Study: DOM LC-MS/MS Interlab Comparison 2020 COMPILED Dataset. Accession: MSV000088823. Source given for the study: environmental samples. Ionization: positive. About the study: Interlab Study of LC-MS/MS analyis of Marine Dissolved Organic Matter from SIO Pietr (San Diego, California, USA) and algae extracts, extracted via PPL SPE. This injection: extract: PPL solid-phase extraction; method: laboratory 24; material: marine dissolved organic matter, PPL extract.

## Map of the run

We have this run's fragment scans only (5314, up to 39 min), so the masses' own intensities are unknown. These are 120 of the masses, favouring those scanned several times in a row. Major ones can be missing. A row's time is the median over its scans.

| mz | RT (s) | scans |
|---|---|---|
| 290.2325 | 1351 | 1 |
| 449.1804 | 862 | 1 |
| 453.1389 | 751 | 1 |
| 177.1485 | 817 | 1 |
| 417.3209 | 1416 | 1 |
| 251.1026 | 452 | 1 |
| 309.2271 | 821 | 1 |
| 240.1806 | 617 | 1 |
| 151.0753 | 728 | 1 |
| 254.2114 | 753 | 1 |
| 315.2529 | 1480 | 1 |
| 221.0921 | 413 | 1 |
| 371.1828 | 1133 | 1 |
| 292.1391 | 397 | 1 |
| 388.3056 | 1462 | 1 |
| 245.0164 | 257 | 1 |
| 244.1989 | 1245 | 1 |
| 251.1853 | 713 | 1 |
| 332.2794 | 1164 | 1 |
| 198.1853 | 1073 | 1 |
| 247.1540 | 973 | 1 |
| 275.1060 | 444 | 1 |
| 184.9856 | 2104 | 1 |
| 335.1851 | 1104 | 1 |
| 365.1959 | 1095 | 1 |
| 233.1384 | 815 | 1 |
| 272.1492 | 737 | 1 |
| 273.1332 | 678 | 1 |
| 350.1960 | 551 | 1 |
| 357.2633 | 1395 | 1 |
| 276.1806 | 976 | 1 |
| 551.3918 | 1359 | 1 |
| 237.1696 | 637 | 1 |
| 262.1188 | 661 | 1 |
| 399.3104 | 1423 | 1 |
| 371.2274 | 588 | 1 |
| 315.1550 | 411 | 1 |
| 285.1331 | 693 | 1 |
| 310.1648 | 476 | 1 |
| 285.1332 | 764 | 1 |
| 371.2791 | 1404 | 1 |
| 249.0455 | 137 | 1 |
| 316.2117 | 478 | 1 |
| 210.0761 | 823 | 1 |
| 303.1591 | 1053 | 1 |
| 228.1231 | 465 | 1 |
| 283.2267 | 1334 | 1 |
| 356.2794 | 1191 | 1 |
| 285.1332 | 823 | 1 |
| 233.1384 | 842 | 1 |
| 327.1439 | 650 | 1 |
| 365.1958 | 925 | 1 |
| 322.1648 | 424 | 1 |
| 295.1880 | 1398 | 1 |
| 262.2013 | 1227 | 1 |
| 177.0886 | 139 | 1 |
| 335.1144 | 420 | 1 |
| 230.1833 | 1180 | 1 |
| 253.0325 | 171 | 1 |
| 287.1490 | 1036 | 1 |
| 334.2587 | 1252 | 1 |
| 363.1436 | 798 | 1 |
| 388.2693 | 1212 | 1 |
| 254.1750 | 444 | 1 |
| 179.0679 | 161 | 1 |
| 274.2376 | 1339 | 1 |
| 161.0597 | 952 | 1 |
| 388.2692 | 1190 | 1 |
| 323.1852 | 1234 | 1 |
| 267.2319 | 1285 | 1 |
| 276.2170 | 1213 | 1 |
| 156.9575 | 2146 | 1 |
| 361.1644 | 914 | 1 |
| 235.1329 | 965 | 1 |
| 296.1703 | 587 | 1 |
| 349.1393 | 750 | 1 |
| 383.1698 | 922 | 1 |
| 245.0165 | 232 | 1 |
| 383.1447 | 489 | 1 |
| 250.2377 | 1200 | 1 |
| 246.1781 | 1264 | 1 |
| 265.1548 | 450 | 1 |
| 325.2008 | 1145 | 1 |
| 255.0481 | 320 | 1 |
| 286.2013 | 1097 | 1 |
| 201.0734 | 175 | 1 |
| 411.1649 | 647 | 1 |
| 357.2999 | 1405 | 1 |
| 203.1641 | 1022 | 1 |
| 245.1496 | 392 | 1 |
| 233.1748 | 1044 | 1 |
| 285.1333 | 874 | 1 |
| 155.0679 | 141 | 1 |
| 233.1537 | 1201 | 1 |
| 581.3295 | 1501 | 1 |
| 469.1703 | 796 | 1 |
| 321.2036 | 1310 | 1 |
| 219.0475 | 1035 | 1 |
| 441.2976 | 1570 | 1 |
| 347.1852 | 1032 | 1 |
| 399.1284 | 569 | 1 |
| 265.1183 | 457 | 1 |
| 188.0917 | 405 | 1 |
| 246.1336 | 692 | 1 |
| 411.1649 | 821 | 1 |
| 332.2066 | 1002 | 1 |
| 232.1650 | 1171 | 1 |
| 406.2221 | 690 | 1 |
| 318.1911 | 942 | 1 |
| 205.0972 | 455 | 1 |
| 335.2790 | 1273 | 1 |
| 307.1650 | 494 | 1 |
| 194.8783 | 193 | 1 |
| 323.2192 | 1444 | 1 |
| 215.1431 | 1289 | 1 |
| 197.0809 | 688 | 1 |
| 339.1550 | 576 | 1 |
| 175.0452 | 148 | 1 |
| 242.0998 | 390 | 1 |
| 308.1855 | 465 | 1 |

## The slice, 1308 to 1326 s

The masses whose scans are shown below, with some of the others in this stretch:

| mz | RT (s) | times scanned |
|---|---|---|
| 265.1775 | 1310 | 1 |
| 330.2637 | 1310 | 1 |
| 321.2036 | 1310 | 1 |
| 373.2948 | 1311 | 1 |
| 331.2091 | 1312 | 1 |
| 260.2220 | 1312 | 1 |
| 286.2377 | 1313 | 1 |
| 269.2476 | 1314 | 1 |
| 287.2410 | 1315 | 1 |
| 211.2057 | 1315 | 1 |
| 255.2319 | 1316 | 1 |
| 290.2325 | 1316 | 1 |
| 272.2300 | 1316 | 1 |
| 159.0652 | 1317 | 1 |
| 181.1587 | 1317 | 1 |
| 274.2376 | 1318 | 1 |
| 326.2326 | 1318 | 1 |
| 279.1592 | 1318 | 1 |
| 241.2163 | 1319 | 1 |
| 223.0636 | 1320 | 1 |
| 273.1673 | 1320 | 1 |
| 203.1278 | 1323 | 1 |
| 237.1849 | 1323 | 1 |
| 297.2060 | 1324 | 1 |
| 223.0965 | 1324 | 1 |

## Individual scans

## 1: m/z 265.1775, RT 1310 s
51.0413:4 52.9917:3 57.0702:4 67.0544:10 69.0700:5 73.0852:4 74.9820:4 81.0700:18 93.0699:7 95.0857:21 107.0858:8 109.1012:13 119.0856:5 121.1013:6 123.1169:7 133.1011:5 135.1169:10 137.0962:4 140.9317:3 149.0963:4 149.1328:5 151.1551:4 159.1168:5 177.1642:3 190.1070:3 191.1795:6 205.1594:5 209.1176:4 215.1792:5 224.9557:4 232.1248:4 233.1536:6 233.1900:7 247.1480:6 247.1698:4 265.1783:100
Ion formula C14H26NaO3+; adduct and structure open. This ion alone may not settle the call.
Fragment ions: 265.1783 precursor; 205.1594 C14H21O+; 191.1795 C14H23+; 177.1642 C13H21+; 159.1168 C12H15+; 149.1328 C11H17+; 137.0962 C9H13O+; 135.1169 C10H15+; 133.1011 C10H13+; 123.1169 C9H15+; 121.1013 C9H13+; 119.0856 C9H11+; 109.1012 C8H13+; 107.0858 C8H11+; 95.0857 C7H11+; 93.0699 C7H9+; 81.0700 C6H9+; 69.0700 C5H9+; 67.0544 C5H7+; 57.0702 C4H9+

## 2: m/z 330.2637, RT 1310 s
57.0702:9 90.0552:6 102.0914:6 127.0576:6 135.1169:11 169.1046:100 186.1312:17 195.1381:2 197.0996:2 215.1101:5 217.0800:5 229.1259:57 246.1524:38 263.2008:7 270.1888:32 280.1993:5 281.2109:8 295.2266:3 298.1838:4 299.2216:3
Best ion formula, uncertain: C18H36NO4+. Some main peaks are unassigned, so the spectrum may be mixed.

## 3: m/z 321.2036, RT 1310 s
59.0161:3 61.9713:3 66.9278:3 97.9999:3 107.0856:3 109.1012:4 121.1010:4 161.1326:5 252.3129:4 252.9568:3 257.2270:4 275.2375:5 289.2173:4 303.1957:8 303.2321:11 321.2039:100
Ion formula C17H30NaO4+; adduct and structure open. This ion alone may not settle the call.

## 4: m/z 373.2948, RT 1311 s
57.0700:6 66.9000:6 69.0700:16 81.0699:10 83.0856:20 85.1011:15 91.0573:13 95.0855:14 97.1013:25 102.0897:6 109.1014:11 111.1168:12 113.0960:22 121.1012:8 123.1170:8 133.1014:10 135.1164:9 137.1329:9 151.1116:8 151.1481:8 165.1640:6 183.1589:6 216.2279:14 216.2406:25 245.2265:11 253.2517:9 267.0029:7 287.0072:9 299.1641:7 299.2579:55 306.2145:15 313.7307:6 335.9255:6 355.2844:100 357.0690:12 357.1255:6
Tentatively the lipid MG 18:1;O (C21H40O5, [M+H]+).
Fragment ions: 355.2844 C21H39O4+; 299.2579 C18H35O3+; 245.2265 C18H29+; 165.1640 C12H21+; 151.1481 C11H19+; 151.1116 C10H15O+; 137.1329 C10H17+; 135.1164 C10H15+; 133.1014 C10H13+; 123.1170 C9H15+; 121.1012 C9H13+; 113.0960 C7H13O+; 111.1168 C8H15+; 109.1014 C8H13+; 97.1013 C7H13+; 95.0855 C7H11+; 85.1011 C6H13+; 83.0856 C6H11+; 81.0699 C6H9+; 69.0700 C5H9+; 57.0700 C4H9+

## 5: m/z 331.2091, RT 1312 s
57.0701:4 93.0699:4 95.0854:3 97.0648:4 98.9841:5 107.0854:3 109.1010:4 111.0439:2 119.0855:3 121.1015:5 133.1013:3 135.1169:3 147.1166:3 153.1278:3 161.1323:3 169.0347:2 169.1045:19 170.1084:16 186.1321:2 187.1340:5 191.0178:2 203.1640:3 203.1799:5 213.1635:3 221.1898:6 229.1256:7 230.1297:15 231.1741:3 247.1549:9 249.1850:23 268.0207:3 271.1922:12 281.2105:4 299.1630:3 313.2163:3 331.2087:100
Small ions: 161.1323 C12H17+, 153.1278 C10H17O+, 147.1166 C11H15+, 135.1169 C10H15+, 133.1013 C10H13+, 121.1015 C9H13+, 119.0855 C9H11+, 111.0439 C6H7O2+, 109.1010 C8H13+, 107.0854 C8H11+, 97.0648 C6H9O+, 95.0854 C7H11+, 93.0699 C7H9+, 57.0701 C4H9+.

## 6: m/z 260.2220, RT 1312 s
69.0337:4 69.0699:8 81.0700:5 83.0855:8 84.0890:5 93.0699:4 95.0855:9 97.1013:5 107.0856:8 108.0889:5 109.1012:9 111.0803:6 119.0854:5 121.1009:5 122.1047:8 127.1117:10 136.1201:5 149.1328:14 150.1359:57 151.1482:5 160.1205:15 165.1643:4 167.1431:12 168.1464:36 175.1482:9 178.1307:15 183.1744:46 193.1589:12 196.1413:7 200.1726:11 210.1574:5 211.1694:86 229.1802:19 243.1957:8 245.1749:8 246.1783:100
Ion C14H30NO3+, likely [M+NH4]+ of C14H26O3; structure open. Some main peaks are unassigned, so the spectrum may be mixed.

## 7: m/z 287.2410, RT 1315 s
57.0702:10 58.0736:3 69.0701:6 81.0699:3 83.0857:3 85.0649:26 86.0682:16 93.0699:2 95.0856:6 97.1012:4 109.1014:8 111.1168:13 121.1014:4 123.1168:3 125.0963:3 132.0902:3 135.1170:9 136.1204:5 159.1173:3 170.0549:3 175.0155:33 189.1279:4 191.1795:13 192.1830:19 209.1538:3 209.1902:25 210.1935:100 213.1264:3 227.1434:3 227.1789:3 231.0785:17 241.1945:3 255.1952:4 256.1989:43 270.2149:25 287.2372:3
Ion formula C16H32NO3+; adduct and structure open. What was isolated is the M+1 isotope of that ion.

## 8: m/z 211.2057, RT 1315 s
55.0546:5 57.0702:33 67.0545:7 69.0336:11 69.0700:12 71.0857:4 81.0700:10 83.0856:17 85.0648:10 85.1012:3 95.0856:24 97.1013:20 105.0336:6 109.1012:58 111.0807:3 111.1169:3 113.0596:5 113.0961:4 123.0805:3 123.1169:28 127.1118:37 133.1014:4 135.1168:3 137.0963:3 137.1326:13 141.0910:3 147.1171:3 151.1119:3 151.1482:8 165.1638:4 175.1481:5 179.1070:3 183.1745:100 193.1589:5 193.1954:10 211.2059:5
Ion formula C14H27O+; adduct and structure open.
Fragment ions: 211.2059 precursor; 193.1954 C14H25+; 183.1745 C12H23O+; 165.1638 C12H21+; 151.1482 C11H19+; 137.1326 C10H17+; 127.1118 C8H15O+; 123.1169 C9H15+; 113.0961 C7H13O+; 109.1012 C8H13+; 97.1013 C7H13+; 95.0856 C7H11+; 85.0648 C5H9O+; 83.0856 C6H11+; 81.0700 C6H9+; 69.0700 C5H9+; 69.0336 C4H5O+; 67.0545 C5H7+; 57.0702 C4H9+; 55.0546 C4H7+

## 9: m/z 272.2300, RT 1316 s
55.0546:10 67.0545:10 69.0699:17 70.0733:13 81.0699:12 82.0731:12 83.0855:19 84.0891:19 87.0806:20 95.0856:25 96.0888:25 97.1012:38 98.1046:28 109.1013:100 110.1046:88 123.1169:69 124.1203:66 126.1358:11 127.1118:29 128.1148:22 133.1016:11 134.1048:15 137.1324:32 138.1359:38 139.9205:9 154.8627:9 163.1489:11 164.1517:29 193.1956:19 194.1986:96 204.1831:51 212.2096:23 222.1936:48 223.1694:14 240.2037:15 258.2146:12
Best ion formula, uncertain: C16H31O3+. What was isolated is the M+1 isotope of that ion.

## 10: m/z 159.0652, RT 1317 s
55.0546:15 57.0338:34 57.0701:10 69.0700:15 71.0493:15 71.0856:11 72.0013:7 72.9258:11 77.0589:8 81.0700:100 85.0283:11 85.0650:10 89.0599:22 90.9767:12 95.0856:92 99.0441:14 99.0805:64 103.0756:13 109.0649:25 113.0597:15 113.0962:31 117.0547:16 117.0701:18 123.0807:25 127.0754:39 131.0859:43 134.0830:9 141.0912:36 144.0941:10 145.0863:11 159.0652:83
Ion C7H11O4+, likely [M+H]+ of C7H10O4; structure open.
Fragment ions: 159.0652 precursor; 117.0547 C5H9O3+; 113.0597 C6H9O2+; 103.0756 C5H11O2+; 99.0441 C5H7O2+; 89.0599 C4H9O2+; 85.0650 C5H9O+; 85.0283 C4H5O2+; 81.0700 C6H9+; 77.0589 C3H9O2+; 71.0856 C5H11+; 71.0493 C4H7O+; 69.0700 C5H9+; 57.0701 C4H9+; 57.0338 C3H5O+; 55.0546 C4H7+

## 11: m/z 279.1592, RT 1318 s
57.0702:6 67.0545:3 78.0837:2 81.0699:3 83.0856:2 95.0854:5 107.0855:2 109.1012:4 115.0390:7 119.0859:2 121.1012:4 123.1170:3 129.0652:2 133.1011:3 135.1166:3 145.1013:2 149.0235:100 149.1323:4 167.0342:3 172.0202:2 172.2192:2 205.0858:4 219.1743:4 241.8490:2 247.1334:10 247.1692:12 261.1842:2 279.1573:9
Ion C16H23O4+, likely [M+H]+ of C16H22O4; structure open.
Possible structures for C16H22O4 [M+H]+ (probability): Dibutyl phthalate, CCCCOC(=O)c1ccccc1C(=O)OCCCC (16%); Diisobutyl phthalate, CC(C)COC(=O)c1ccccc1C(=O)OCC(C)C (7%); Di-tert-butyl phthalate, CC(C)(C)OC(=O)c1ccccc1C(=O)OC(C)(C)C (5%); bis(2-methylpropyl) benzene-1,4-dicarboxylate, CC(C)COC(=O)c1ccc(C(=O)OCC(C)C)cc1 (5%); other (67%)
Fragment ions: 279.1573 precursor; 247.1334 C15H19O3+; 149.0235 C8H5O3+; 121.1012 C9H13+; 115.0390 C5H7O3+; 95.0854 C7H11+; 57.0702 C4H9+

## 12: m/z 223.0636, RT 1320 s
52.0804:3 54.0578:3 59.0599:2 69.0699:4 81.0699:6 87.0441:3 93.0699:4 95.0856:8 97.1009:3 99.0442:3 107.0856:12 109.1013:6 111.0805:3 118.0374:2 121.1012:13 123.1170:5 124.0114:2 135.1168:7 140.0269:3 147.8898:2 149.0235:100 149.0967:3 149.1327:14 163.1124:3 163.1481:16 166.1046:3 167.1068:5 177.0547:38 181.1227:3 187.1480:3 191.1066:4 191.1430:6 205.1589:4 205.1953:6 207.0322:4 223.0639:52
Small ions: 107.0856 C8H11+, 95.0856 C7H11+, 81.0699 C6H9+.

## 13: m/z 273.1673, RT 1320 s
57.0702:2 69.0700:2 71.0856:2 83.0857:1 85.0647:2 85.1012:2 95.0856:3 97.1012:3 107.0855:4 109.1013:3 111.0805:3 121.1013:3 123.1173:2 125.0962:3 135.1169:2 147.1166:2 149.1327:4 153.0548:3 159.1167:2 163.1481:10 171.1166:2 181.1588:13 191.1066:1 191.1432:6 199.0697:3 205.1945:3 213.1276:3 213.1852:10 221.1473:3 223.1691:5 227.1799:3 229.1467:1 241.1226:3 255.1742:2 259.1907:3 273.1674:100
Small ions: 171.1166 C13H15+, 163.1481 C12H19+, 159.1167 C12H15+, 149.1327 C11H17+, 147.1166 C11H15+, 135.1169 C10H15+, 123.1173 C9H15+, 121.1013 C9H13+, 109.1013 C8H13+, 107.0855 C8H11+, 97.1012 C7H13+, 95.0856 C7H11+, 85.1012 C6H13+, 83.0857 C6H11+, 71.0856 C5H11+, 69.0700 C5H9+, 57.0702 C4H9+.

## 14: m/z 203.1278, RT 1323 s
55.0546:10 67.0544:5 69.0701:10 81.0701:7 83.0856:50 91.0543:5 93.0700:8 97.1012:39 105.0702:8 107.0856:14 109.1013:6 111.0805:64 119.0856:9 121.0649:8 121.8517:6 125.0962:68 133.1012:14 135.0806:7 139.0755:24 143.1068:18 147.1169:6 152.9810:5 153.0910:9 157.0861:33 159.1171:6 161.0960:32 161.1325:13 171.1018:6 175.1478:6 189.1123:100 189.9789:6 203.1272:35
[M+H]+ of C10H18O4; a weak lead is Sebacic acid, O=C(O)CCCCCCCCC(=O)O or something close to it.
Possible structures for C10H18O4 [M+H]+ (probability): Sebacic acid, O=C(O)CCCCCCCCC(=O)O (18%); COC(=O)CCCCCCCC(=O)O (5%); other (77%)
Fragment ions: 203.1272 precursor; 189.1123 C9H17O4+; 171.1018 C9H15O3+; 157.0861 C8H13O3+; 153.0910 C9H13O2+; 143.1068 C8H15O2+; 139.0755 C8H11O2+; 135.0806 C9H11O+; 125.0962 C8H13O+; 121.0649 C8H9O+; 119.0856 C9H11+; 111.0805 C7H11O+; 109.1013 C8H13+; 107.0856 C8H11+; 105.0702 C8H9+; 97.1012 C7H13+; 93.0700 C7H9+; 91.0543 C7H7+; 83.0856 C6H11+; 81.0701 C6H9+; 69.0701 C5H9+; 67.0544 C5H7+; 55.0546 C4H7+

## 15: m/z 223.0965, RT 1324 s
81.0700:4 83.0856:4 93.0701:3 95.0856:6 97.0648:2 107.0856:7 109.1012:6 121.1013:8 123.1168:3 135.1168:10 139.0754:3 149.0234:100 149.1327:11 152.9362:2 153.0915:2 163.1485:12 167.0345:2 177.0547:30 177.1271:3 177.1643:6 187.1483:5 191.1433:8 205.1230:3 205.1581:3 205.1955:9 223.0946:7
Likely Diethyl phthalate, CCOC(=O)c1ccccc1C(=O)OCC or a close isomer (C12H14O4, [M+H]+).
Possible structures for C12H14O4 [M+H]+ (probability): Diethyl phthalate, CCOC(=O)c1ccccc1C(=O)OCC (41%); other (59%)
Fragment ions: 223.0946 precursor; 177.0547 C10H9O3+; 149.0234 C8H5O3+; 135.1168 C10H15+; 121.1013 C9H13+; 109.1012 C8H13+; 107.0856 C8H11+; 95.0856 C7H11+; 83.0856 C6H11+; 81.0700 C6H9+

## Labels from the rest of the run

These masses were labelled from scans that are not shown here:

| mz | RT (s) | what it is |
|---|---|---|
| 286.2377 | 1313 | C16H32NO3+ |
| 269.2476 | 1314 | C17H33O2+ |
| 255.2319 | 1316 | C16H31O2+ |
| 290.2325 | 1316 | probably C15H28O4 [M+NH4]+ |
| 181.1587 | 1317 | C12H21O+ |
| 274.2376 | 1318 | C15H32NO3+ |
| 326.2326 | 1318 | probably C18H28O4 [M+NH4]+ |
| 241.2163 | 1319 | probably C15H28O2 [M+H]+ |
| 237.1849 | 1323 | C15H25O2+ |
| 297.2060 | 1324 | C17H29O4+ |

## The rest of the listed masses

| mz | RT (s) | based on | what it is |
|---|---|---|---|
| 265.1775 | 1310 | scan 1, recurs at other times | probably C14H26NaO3+ (perhaps background, or a peak's tail) |
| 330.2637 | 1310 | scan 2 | tentatively C18H36NO4+ (the spectrum may be mixed) |
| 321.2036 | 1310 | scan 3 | probably C17H30NaO4+ |
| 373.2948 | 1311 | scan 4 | tentatively MG 18:1;O, C21H40O5 [M+H]+ |
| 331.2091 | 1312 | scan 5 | not assigned |
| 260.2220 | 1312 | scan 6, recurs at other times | probably C14H26O3 [M+NH4]+ (the spectrum may be mixed) (perhaps background, or a peak's tail) |
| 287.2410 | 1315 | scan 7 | perhaps an isotope peak of C16H32NO3+ |
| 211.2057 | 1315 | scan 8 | C14H27O+ |
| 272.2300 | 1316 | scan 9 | perhaps an isotope peak of C16H31O3+ |
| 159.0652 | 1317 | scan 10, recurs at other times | probably C7H10O4 [M+H]+ (perhaps background, or a peak's tail) |
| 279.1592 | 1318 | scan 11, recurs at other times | probably C16H22O4 [M+H]+ (perhaps background, or a peak's tail) |
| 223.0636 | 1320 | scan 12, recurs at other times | not assigned (perhaps background, or a peak's tail) |
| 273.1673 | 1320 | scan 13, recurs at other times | not assigned (perhaps background, or a peak's tail) |
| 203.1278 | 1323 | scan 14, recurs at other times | tentatively Sebacic acid or an isomer, C10H18O4 [M+H]+ (perhaps background, or a peak's tail) |
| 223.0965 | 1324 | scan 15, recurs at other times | likely Diethyl phthalate or an isomer, C12H14O4 [M+H]+, usually a lab contaminant (perhaps background, or a peak's tail) |